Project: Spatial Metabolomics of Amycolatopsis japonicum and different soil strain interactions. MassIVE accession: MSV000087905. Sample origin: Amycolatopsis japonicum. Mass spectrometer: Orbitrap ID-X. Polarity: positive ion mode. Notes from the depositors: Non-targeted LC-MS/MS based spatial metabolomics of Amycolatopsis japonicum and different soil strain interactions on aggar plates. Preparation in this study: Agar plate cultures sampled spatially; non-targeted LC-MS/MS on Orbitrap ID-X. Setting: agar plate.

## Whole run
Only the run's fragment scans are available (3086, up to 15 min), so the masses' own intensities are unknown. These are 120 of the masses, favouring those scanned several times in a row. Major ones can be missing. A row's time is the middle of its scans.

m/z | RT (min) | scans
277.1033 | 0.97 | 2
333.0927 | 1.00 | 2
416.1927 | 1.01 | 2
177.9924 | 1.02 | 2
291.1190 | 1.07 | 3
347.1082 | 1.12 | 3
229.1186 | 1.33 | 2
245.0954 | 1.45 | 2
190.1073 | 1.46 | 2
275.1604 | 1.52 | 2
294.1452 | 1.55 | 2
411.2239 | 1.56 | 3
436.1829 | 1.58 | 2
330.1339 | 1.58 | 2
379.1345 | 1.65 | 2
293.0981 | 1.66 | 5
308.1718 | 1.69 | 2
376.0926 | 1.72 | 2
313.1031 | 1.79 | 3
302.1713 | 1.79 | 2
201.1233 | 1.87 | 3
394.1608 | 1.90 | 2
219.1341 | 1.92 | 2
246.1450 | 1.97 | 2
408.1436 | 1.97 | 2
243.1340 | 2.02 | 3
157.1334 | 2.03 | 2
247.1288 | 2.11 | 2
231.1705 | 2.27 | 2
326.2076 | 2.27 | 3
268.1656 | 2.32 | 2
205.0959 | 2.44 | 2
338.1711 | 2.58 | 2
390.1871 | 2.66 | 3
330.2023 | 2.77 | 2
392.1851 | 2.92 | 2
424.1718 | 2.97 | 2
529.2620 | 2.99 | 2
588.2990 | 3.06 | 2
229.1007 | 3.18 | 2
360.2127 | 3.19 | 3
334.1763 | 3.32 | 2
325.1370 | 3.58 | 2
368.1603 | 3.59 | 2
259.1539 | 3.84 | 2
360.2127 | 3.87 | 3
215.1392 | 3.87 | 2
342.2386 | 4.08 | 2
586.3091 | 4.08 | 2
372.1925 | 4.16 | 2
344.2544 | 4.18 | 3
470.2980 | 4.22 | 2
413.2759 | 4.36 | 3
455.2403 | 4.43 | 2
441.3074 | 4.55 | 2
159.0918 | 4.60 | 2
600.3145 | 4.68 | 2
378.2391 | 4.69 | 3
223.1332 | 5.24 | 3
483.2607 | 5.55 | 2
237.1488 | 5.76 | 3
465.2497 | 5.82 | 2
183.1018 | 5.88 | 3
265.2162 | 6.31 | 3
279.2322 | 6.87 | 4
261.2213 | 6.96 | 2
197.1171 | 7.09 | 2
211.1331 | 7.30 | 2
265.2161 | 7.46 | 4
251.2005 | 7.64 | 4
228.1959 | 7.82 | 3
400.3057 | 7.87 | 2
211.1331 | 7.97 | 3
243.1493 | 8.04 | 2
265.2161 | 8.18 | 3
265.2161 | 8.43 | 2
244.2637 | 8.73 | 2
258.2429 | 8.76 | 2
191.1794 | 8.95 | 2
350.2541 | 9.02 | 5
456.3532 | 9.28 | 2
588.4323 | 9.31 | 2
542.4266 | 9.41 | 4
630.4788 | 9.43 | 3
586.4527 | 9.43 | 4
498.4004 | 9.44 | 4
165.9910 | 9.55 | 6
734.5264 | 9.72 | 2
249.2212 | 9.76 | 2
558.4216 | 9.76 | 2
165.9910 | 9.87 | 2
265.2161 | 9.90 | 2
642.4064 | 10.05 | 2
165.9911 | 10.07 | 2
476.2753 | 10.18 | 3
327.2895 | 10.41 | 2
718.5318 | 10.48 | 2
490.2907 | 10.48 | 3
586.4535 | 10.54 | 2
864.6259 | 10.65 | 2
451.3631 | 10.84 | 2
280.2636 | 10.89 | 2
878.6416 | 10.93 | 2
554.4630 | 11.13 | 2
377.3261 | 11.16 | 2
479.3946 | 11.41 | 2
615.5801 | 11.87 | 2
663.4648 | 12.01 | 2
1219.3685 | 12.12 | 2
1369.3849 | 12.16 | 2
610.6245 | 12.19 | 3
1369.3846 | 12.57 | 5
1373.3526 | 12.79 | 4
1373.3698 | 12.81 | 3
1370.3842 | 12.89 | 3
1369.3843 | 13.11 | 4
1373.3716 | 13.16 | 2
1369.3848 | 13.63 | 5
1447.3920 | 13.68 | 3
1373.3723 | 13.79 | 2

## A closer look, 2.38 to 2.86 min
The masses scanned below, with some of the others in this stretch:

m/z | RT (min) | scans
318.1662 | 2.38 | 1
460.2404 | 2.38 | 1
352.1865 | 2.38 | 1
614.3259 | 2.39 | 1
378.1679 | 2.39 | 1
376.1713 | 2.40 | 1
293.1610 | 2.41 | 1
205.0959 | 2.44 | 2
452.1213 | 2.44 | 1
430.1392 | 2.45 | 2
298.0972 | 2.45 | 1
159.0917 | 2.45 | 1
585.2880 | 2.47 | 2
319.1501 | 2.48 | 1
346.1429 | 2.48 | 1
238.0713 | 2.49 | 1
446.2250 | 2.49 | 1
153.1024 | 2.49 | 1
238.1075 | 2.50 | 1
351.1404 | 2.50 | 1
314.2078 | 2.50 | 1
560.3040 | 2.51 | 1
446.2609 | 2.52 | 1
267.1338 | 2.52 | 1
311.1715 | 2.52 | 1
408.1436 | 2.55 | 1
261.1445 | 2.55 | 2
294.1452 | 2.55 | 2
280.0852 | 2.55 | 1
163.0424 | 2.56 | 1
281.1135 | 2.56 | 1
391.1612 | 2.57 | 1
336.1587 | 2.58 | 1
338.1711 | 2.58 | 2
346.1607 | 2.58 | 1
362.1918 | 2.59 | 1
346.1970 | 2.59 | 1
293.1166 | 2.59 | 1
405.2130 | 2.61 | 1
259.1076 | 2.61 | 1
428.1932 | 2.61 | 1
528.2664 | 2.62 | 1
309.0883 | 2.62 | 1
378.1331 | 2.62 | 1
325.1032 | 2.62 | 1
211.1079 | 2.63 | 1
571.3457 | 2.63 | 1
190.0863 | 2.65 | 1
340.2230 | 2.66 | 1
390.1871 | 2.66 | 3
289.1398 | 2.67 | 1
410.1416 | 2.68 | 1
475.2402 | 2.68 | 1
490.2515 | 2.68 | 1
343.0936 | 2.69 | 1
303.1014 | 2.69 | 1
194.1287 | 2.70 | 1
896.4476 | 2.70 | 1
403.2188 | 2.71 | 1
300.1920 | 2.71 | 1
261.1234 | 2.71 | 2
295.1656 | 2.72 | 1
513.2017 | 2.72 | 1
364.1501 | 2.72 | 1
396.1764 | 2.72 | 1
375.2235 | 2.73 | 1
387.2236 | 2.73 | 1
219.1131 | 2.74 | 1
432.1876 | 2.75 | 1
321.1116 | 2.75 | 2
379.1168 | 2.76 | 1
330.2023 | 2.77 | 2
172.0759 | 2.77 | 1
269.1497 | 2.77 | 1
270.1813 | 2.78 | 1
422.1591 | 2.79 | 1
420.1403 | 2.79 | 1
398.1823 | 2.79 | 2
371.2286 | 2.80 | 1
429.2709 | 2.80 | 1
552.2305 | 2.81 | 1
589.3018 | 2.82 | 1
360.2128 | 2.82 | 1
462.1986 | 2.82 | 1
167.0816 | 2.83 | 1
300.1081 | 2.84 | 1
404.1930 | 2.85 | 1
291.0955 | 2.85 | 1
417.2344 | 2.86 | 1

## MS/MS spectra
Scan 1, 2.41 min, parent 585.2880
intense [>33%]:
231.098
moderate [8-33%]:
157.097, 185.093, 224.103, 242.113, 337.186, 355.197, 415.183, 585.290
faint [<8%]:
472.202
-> Low-mass fragments fit 157.097 C7H13N2O2+. No confident formula. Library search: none.

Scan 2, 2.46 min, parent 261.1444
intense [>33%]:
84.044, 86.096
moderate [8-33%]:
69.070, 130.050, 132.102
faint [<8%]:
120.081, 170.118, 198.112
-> [M+H]+, C11H20N2O5, CC(C)CC(NC(=O)CCC(N)C(=O)O)C(=O)O, gamma-Glutamylleucine [level 2] Regioisomers cannot be ruled out by MS2. Belongs to Organic acids and derivatives / Carboxylic acids and derivatives.

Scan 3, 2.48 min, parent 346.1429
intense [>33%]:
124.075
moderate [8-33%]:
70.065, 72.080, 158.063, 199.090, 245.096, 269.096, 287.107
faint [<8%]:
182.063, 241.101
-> Low-mass fragments fit 124.075 C7H10NO+, 72.080 C4H10N+, 70.065 C4H8N+. No confident formula. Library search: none.

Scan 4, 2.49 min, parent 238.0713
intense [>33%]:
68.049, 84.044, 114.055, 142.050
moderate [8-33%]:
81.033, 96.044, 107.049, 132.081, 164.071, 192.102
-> Mass differences fit C2H2O3 to 164.071. Fragment formulas: 142.050 C6H8NO3+, 114.055 C5H8NO2+, 84.044 C4H6NO+, 68.049 C4H6N+. Tentatively O=C(CN1C(=O)CCC1C(=O)O)c1ccco1 (C11H11NO5, [M+H]+). Likely class: Carboxylic acids and derivatives.
Candidates for C11H11NO5 [M+H]+, with the chance of each: O=C(CN1C(=O)CCC1C(=O)O)c1ccco1 (0.53) | something else (0.47)

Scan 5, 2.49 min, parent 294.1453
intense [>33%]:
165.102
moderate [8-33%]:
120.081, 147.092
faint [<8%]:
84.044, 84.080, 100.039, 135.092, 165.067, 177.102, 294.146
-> Mass differences fit C5H7NO3 to 165.102. Peaks explained: 165.102 C9H13N2O+, 147.092 C9H11N2+. Tentative composition C14H20N3O4+.

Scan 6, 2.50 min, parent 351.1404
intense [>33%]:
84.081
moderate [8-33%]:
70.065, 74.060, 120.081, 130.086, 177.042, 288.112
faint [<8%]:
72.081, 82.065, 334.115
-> Likely formula C14H26N2O4S2 ([M+H]+, ion C14H27N2O4S2+).

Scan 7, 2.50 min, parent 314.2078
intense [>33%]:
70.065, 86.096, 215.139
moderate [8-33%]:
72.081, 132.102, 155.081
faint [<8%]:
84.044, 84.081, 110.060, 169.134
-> Likely formula C15H27N3O4 ([M+H]+, ion C15H28N3O4+).

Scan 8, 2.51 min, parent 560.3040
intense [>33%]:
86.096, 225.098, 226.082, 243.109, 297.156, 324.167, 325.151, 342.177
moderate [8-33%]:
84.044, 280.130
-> Tentative composition C23H42N7O9+.

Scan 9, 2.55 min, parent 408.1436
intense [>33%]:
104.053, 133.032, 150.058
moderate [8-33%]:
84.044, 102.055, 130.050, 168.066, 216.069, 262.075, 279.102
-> Tentatively gamma-Glutamyl-gamma-glutamyl-methionine, CSCCC(NC(=O)CCC(NC(=O)CCC(N)C(=O)O)C(=O)O)C(=O)O (C15H25N3O8S, [M+H]+). Likely class: Carboxylic acids and derivatives.
Candidates for C15H25N3O8S [M+H]+, with the chance of each: gamma-Glutamyl-gamma-glutamyl-methionine, CSCCC(NC(=O)CCC(NC(=O)CCC(N)C(=O)O)C(=O)O)C(=O)O (0.53) | something else (0.47)

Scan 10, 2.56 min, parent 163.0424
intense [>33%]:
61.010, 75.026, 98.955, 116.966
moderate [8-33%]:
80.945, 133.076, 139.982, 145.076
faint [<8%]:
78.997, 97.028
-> Tentative composition C6H11O3S+. Much of the strong signal is not assigned to this ion.

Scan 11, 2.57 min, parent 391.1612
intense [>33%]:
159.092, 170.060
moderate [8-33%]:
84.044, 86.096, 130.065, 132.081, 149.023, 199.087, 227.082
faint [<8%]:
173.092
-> Tentatively NC(Cc1c[nH]c2ccccc12)C(=O)NCC(=O)NC(CCC(=O)O)C(=O)O or a related isomer (C18H22N4O6, [M+H]+). Likely class: Polypeptides.

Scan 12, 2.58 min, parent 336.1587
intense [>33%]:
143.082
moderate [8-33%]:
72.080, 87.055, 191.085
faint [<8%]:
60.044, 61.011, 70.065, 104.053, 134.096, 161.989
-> Tentatively Ser-Met-Val, CSCCC(NC(=O)C(N)CO)C(=O)NC(C(=O)O)C(C)C or a related isomer (C13H25N3O5S, [M+H]+).
Candidates for C13H25N3O5S [M+H]+, with the chance of each: Ser-Met-Val, CSCCC(NC(=O)C(N)CO)C(=O)NC(C(=O)O)C(C)C (0.42) | something else (0.58)

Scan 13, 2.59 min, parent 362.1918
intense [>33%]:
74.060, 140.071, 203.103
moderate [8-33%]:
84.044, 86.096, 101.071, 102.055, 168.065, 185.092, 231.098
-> Peaks explained: 203.103 C8H15N2O4+, 140.071 C7H10NO2+, 74.060 C3H8NO+. Likely formula C15H27N3O7 ([M+H]+, ion C15H28N3O7+). Likely class: Polypeptides.
Candidates for C15H27N3O7 [M+H]+, with the chance of each: Thr-Glu-Leu, CC(C)CC(NC(=O)C(CCC(=O)O)NC(=O)C(N)C(C)O)C(=O)O (0.25) | Thr-Glu-Ile, CCC(C)C(NC(=O)C(CCC(=O)O)NC(=O)C(N)C(C)O)C(=O)O (0.09) | something else (0.66)

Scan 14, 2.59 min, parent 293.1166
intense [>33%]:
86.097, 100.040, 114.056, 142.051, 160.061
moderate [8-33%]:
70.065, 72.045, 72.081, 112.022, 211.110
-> Likely formula C11H20N2O5S ([M+H]+, ion C11H21N2O5S+). Likely class: Carboxylic acids and derivatives. This scan alone may not settle the call.

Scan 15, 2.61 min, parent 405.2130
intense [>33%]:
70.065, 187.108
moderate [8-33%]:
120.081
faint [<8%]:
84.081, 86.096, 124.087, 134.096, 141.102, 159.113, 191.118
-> Likely formula C20H28N4O5 ([M+H]+, ion C20H29N4O5+).
Candidates for C20H28N4O5 [M+H]+, with the chance of each: CC(N)C(=O)NC(Cc1ccccc1)C(=O)N1CCCC1C(=O)NC(C)C(=O)O (0.25) | CC(NC(=O)C1CCCN1C(=O)C(C)NC(=O)C(N)Cc1ccccc1)C(=O)O (in silico) (0.09) | something else (0.66)

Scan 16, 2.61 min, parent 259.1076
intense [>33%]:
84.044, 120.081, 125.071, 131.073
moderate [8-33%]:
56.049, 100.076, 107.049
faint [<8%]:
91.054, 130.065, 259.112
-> Fragment formulas: 125.071 C6H9N2O+, 120.081 C8H10N+, 107.049 C7H7O+, 84.044 C4H6NO+. Tentative composition C14H15N2O3+.

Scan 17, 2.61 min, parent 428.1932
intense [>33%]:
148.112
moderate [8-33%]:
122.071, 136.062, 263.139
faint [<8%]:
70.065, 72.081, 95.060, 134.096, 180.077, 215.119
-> Formula candidates: C21H26N5O5+, score 0.52. If right, neutral C21H25N5O5, [M+H]+. Assuming C21H26N5O5+: peaks explained: 263.139 C14H19N2O3+, 148.112 C10H14N+, 122.071 C6H8N3+. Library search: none.

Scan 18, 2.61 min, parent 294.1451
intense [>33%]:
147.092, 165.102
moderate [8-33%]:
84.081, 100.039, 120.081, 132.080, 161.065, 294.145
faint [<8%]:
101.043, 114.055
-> Assigned product ions: 165.102 C9H13N2O+, 147.092 C9H11N2+. Tentative composition C14H20N3O4+.

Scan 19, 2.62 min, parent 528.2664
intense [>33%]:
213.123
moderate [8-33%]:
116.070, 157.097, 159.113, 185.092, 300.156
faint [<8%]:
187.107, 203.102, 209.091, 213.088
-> Low-mass fragments fit 159.113 C7H15N2O2+, 157.097 C7H13N2O2+, 116.070 C5H10NO2+. Formula candidates: C23H38N5O9+, score 0.09. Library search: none.

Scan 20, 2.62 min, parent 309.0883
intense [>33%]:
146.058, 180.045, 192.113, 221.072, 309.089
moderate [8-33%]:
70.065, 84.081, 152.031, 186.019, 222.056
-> Mass differences fit C5H7NO3 to 180.045. Low-mass fragments fit 84.081 C5H10N+, 70.065 C4H8N+. Commonly read as 84.081 (lysine or pipecolate immonium), though other structures fit. No confident formula. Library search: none.

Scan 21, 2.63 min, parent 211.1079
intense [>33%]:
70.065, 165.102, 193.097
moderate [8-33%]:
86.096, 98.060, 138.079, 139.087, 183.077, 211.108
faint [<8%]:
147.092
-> Assigned product ions: 165.102 C9H13N2O+, 70.065 C4H8N+. The ion is C10H15N2O3+. Likely class: Carboxylic acids and derivatives.

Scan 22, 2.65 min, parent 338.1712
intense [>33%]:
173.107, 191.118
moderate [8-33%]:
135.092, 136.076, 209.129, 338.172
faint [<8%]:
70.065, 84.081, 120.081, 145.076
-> The ion is C16H24N3O5+. Likely class: Carboxylic acids and derivatives.

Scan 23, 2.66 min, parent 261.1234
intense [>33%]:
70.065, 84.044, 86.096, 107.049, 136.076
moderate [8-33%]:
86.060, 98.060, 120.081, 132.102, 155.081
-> Assigned ions: 86.096 C5H12N+, 84.044 C4H6NO+, 70.065 C4H8N+. Likely formula C14H16N2O3 ([M+H]+, ion C14H17N2O3+). Likely class: Carboxylic acids and derivatives.
Candidates for C14H16N2O3 [M+H]+, with the chance of each: cyclo(Phe-4-Hyp), O=C1C(Cc2ccccc2)N=C(O)C2CC(O)CN12 (0.28) | cyclo(tyrosyl-prolyl), O=C1NC(Cc2ccc(O)cc2)C(=O)N2CCCC12 (0.25) | cyclo(-L-Phe-D-6-Hyp), O=C1C(Cc2ccccc2)N=C(O)C2(O)CCCN12 (0.12) | something else (0.35)

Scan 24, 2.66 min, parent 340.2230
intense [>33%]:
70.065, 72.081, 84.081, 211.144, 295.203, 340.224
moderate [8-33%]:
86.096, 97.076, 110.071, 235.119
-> Tentative composition C17H30N3O4+.

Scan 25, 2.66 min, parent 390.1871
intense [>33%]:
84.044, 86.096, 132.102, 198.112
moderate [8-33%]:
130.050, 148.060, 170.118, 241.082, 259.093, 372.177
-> Assigned product ions: 132.102 C6H14NO2+, 86.096 C5H12N+, 84.044 C4H6NO+. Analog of gamma-Glutamylleucine (CC(C)CC(NC(=O)CCC(N)C(=O)O)C(=O)O); mass difference +129.0426, +C5H7NO3. 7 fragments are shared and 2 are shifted. That gives C16H27N3O8 ([M+H]+). Probably a glutamyl residue added; the site is not known. The formula is firmer than the structure.

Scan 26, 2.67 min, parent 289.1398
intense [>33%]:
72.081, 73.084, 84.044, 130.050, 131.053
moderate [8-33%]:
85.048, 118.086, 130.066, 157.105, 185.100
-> Tentative composition C12H21N2O6+. Likely class: Carboxylic acids and derivatives.
Candidates for C12H20N2O6 [M+H]+, with the chance of each: CCCC(NC(=O)CCC(NC(C)=O)C(=O)O)C(=O)O (0.09) | CC(=O)NC(CCC(=O)NC(C(=O)O)C(C)C)C(=O)O (in silico) (0.04) | 2-[[(2R)-2-acetamidopentanoyl]amino]pentanedioic acid, CCCC(NC(C)=O)C(=O)NC(CCC(=O)O)C(=O)O (0.04) | something else (0.83)

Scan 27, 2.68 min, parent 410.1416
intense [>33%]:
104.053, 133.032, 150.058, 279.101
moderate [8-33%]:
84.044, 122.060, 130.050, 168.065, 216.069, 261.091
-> Tentatively Glu-Met-Met, CSCCC(NC(=O)C(CCSC)NC(=O)C(N)CCC(=O)O)C(=O)O or a related isomer (C15H27N3O6S2, [M+H]+). Likely class: Carboxylic acids and derivatives.

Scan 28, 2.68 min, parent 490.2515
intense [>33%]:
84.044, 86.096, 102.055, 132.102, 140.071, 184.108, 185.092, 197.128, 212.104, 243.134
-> Likely formula C20H35N5O9 ([M+H]+, ion C20H36N5O9+).

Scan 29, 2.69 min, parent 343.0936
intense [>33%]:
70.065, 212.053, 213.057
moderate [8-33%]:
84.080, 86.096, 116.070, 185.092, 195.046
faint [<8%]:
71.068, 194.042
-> Likely formula C12H20N2O6S ([M+Na]+, ion C12H20N2NaO6S+). Likely class: Carboxylic acids and derivatives. This ion alone may not settle the call.

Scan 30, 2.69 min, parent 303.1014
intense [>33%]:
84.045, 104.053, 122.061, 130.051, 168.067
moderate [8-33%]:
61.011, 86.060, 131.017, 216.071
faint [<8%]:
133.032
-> Fragment formulas: 130.051 C5H8NO3+, 122.061 C7H8NO+, 104.053 C4H10NS+, 84.045 C4H6NO+. The ion is C12H19N2O5S+. Likely class: Carboxylic acids and derivatives.

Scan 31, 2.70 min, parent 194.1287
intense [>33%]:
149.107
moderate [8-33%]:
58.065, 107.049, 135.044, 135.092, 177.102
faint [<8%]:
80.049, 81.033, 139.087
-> Likely formula C10H15N3O ([M+H]+, ion C10H16N3O+).

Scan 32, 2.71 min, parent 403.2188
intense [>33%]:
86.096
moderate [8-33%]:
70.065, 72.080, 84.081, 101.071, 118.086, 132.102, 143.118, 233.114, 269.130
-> Likely formula C17H30N4O7 ([M+H]+, ion C17H31N4O7+). This scan alone may not settle the call.

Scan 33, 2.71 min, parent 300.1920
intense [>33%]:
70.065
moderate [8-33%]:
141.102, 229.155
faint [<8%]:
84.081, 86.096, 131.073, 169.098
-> Likely formula C14H25N3O4 ([M+H]+, ion C14H26N3O4+).
Candidates for C14H25N3O4 [M+H]+, with the chance of each: Ala-Pro-Ile, CCC(C)C(NC(=O)C1CCCN1C(=O)C(C)N)C(=O)O (0.48) | Ala-Pro-Leu, CC(C)CC(NC(=O)C1CCCN1C(=O)C(C)N)C(=O)O (0.12) | something else (0.40)

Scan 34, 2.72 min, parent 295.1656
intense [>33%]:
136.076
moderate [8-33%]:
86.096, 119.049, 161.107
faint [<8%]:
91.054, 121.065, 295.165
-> H-Tyr-Leu-OH, CC(C)CC(NC(=O)C(N)Cc1ccc(O)cc1)C(=O)O or a close isomer (C15H22N2O4, [M+H]+). Likely class: Carboxylic acids and derivatives.
Candidates for C15H22N2O4 [M+H]+, with the chance of each: H-Tyr-Leu-OH, CC(C)CC(NC(=O)C(N)Cc1ccc(O)cc1)C(=O)O (0.40) | H-Tyr-Ile-OH, CCC(C)C(NC(=O)C(N)Cc1ccc(O)cc1)C(=O)O (0.09) | something else (0.51)

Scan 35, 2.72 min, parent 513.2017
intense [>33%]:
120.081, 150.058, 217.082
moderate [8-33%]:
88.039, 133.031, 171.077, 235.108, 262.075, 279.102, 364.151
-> Likely formula C22H32N4O8S ([M+H]+, ion C22H33N4O8S+). Likely class: Carboxylic acids and derivatives.
Candidates for C22H32N4O8S [M+H]+, with the chance of each: CSCCC(NC(=O)CCC(NCC(NC(=O)C(N)Cc1ccccc1)C(=O)O)C(=O)O)C(=O)O (in silico) (0.09) | CSCCC(NC(=O)CCC(NC(=O)C(CO)NC(=O)C(N)Cc1ccccc1)C(=O)O)C(=O)O (in silico) (0.03) | something else (0.88)

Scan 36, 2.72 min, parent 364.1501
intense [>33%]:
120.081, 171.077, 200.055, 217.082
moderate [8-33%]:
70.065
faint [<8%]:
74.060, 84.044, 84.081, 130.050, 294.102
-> Likely formula C17H21N3O6 ([M+H]+, ion C17H22N3O6+). Likely class: Carboxylic acids and derivatives.
Candidates for C17H21N3O6 [M+H]+, with the chance of each: COC(=O)C=CC(=O)NCC(NC(=O)C(N)Cc1ccccc1)C(=O)O (0.12) | NC(Cc1ccccc1)C(=O)NC(CN1C(=O)CCC1C(=O)O)C(=O)O (in silico) (0.03) | C=C(NC(=O)C(N)Cc1ccccc1)C(=O)NC(CCC(=O)O)C(=O)O (in silico) (0.03) | something else (0.82)

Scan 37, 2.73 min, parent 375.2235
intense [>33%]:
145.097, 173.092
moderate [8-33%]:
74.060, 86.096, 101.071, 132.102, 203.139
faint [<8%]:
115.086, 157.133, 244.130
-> Likely formula C16H30N4O6 ([M+H]+, ion C16H31N4O6+). Likely class: Polypeptides.
Candidates for C16H30N4O6 [M+H]+, with the chance of each: CC(C)CC(NC(=O)C(C)NC(=O)C(C)NC(=O)C(N)C(C)O)C(=O)O (in silico) (0.07) | CCC(C)C(NC(=O)C(C)NC(=O)C(C)NC(=O)C(N)C(C)O)C(=O)O (in silico) (0.04) | CC(C)CC(NC(=O)C(C)NC(=O)C(N)C(C)O)C(=O)NC(C)C(=O)O (0.03) | something else (0.86)

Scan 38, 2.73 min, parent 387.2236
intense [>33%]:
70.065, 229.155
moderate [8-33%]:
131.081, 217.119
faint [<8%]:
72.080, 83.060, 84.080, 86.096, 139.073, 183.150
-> Likely formula C17H30N4O6 ([M+H]+, ion C17H31N4O6+). Likely class: Polypeptides.
Candidates for C17H30N4O6 [M+H]+, with the chance of each: CCC(C)C(NC(=O)C1CCCN1C(=O)CNC(=O)C(N)C(C)O)C(=O)O (in silico) (0.08) | CC(C)CC(NC(=O)C1CCCN1C(=O)CNC(=O)C(N)C(C)O)C(=O)O (in silico) (0.05) | something else (0.87)

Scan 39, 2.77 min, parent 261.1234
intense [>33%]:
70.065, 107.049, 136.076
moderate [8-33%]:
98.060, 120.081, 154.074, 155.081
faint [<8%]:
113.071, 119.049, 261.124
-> cyclo(tyrosyl-prolyl), C14H16N2O3, [M+H]+, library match (level 2). SMILES O=C1C(Cc2ccc(O)cc2)N=C(O)C2CCCN12. (Carboxylic acids and derivatives)

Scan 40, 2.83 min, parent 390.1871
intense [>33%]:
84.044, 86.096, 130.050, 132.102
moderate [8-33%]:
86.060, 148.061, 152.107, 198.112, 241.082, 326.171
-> Likely formula C16H27N3O8 ([M+H]+, ion C16H28N3O8+). Likely class: Carboxylic acids and derivatives.

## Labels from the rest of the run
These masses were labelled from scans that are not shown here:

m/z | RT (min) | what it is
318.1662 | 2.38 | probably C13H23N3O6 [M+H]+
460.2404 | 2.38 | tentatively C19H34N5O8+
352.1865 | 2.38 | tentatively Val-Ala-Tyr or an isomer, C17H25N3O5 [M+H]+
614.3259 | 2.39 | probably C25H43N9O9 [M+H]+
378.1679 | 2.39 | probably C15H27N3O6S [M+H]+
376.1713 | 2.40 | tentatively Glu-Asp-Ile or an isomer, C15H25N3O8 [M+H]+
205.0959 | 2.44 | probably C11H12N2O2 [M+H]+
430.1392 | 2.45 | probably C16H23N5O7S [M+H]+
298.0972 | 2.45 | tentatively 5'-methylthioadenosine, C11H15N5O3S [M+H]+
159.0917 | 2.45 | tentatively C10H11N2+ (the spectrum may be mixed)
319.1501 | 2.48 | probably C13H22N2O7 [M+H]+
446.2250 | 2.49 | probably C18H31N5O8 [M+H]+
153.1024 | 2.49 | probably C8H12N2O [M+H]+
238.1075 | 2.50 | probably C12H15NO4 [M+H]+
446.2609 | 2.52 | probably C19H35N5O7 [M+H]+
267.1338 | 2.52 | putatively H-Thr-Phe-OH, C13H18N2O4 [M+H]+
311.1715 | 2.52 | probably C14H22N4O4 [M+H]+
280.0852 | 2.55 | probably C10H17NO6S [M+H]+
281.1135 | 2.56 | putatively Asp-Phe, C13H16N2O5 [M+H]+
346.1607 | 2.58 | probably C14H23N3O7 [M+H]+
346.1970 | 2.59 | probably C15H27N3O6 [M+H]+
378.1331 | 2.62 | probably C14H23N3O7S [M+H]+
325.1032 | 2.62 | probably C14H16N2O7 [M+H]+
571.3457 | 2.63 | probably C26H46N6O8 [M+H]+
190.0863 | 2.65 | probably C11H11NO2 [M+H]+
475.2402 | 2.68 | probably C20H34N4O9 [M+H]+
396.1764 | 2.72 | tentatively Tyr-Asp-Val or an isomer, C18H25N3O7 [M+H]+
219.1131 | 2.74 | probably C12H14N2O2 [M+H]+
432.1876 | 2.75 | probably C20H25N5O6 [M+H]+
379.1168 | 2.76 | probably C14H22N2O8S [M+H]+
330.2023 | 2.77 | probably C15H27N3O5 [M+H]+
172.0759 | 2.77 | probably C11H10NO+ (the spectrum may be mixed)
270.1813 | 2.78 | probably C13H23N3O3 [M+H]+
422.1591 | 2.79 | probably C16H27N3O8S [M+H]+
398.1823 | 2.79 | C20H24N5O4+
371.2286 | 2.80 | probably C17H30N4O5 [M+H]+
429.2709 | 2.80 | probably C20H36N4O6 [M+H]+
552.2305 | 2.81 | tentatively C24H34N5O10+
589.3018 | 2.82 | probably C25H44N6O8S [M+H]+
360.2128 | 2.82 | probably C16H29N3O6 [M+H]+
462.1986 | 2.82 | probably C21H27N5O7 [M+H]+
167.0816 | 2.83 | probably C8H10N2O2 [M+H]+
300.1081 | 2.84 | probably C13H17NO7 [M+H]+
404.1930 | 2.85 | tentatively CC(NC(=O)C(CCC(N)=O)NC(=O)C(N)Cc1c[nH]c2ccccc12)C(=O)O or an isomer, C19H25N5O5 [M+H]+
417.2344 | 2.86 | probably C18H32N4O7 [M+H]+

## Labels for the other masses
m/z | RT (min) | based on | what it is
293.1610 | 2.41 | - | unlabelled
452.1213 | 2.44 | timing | probably [M+Na]+ of the molecule that gives 430.1392 (C16H23N5O7S)
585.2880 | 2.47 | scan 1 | unlabelled
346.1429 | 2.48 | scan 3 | unlabelled
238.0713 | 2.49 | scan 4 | tentatively O=C(CN1C(=O)CCC1C(=O)O)c1ccco1, C11H11NO5 [M+H]+
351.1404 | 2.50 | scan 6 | probably C14H26N2O4S2 [M+H]+
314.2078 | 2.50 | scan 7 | probably C15H27N3O4 [M+H]+
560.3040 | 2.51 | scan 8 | tentatively C23H42N7O9+
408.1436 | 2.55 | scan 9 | tentatively gamma-Glutamyl-gamma-glutamyl-methionine, C15H25N3O8S [M+H]+
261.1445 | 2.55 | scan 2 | putatively gamma-Glutamylleucine or an isomer, C11H20N2O5 [M+H]+
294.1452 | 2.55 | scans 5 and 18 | tentatively C14H20N3O4+
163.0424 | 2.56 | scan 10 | tentatively C6H11O3S+ (the spectrum may be mixed)
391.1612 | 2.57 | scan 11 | tentatively NC(Cc1c[nH]c2ccccc12)C(=O)NCC(=O)NC(CCC(=O)O)C(=O)O or an isomer, C18H22N4O6 [M+H]+
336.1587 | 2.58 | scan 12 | tentatively Ser-Met-Val or an isomer, C13H25N3O5S [M+H]+
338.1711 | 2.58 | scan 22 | C16H24N3O5+
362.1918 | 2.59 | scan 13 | probably C15H27N3O7 [M+H]+
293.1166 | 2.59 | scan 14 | probably C11H20N2O5S [M+H]+
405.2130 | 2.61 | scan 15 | probably C20H28N4O5 [M+H]+
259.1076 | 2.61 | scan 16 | tentatively C14H15N2O3+
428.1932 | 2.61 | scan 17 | unlabelled
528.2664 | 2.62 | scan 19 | unlabelled
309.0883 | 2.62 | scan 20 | unlabelled
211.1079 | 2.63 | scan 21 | C10H15N2O3+
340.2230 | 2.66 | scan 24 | tentatively C17H30N3O4+
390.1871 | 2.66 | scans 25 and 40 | probably C16H27N3O8 [M+H]+
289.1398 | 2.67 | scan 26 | tentatively C12H21N2O6+
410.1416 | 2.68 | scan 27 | tentatively Glu-Met-Met or an isomer, C15H27N3O6S2 [M+H]+
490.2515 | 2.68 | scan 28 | probably C20H35N5O9 [M+H]+
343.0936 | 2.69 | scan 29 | probably C12H20N2O6S [M+Na]+
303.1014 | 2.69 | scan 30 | C12H19N2O5S+
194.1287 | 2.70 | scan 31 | probably C10H15N3O [M+H]+
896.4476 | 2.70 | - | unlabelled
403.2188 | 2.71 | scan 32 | probably C17H30N4O7 [M+H]+
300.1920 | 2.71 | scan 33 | probably C14H25N3O4 [M+H]+
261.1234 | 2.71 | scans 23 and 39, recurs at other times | putatively cyclo(tyrosyl-prolyl), C14H16N2O3 [M+H]+ (perhaps background, or a peak's tail)
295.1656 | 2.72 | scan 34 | H-Tyr-Leu-OH or an isomer, C15H22N2O4 [M+H]+
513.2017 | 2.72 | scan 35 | probably C22H32N4O8S [M+H]+
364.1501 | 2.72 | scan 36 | probably C17H21N3O6 [M+H]+
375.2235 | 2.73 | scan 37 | probably C16H30N4O6 [M+H]+
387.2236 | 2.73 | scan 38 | probably C17H30N4O6 [M+H]+
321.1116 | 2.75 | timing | probably [M+H]+ of the molecule that gives 343.0936 (C12H20N2O6S)
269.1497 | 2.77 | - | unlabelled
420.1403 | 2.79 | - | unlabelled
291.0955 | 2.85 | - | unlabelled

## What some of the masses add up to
- At 2.45 min, 2 masses probably come from one molecule, C16H23N5O7S: 430.1392 [M+H]+ and 452.1213 [M+Na]+.
- At 2.69 min, 2 masses probably come from one molecule, C12H20N2O6S: 343.0936 [M+Na]+ and 321.1116 [M+H]+.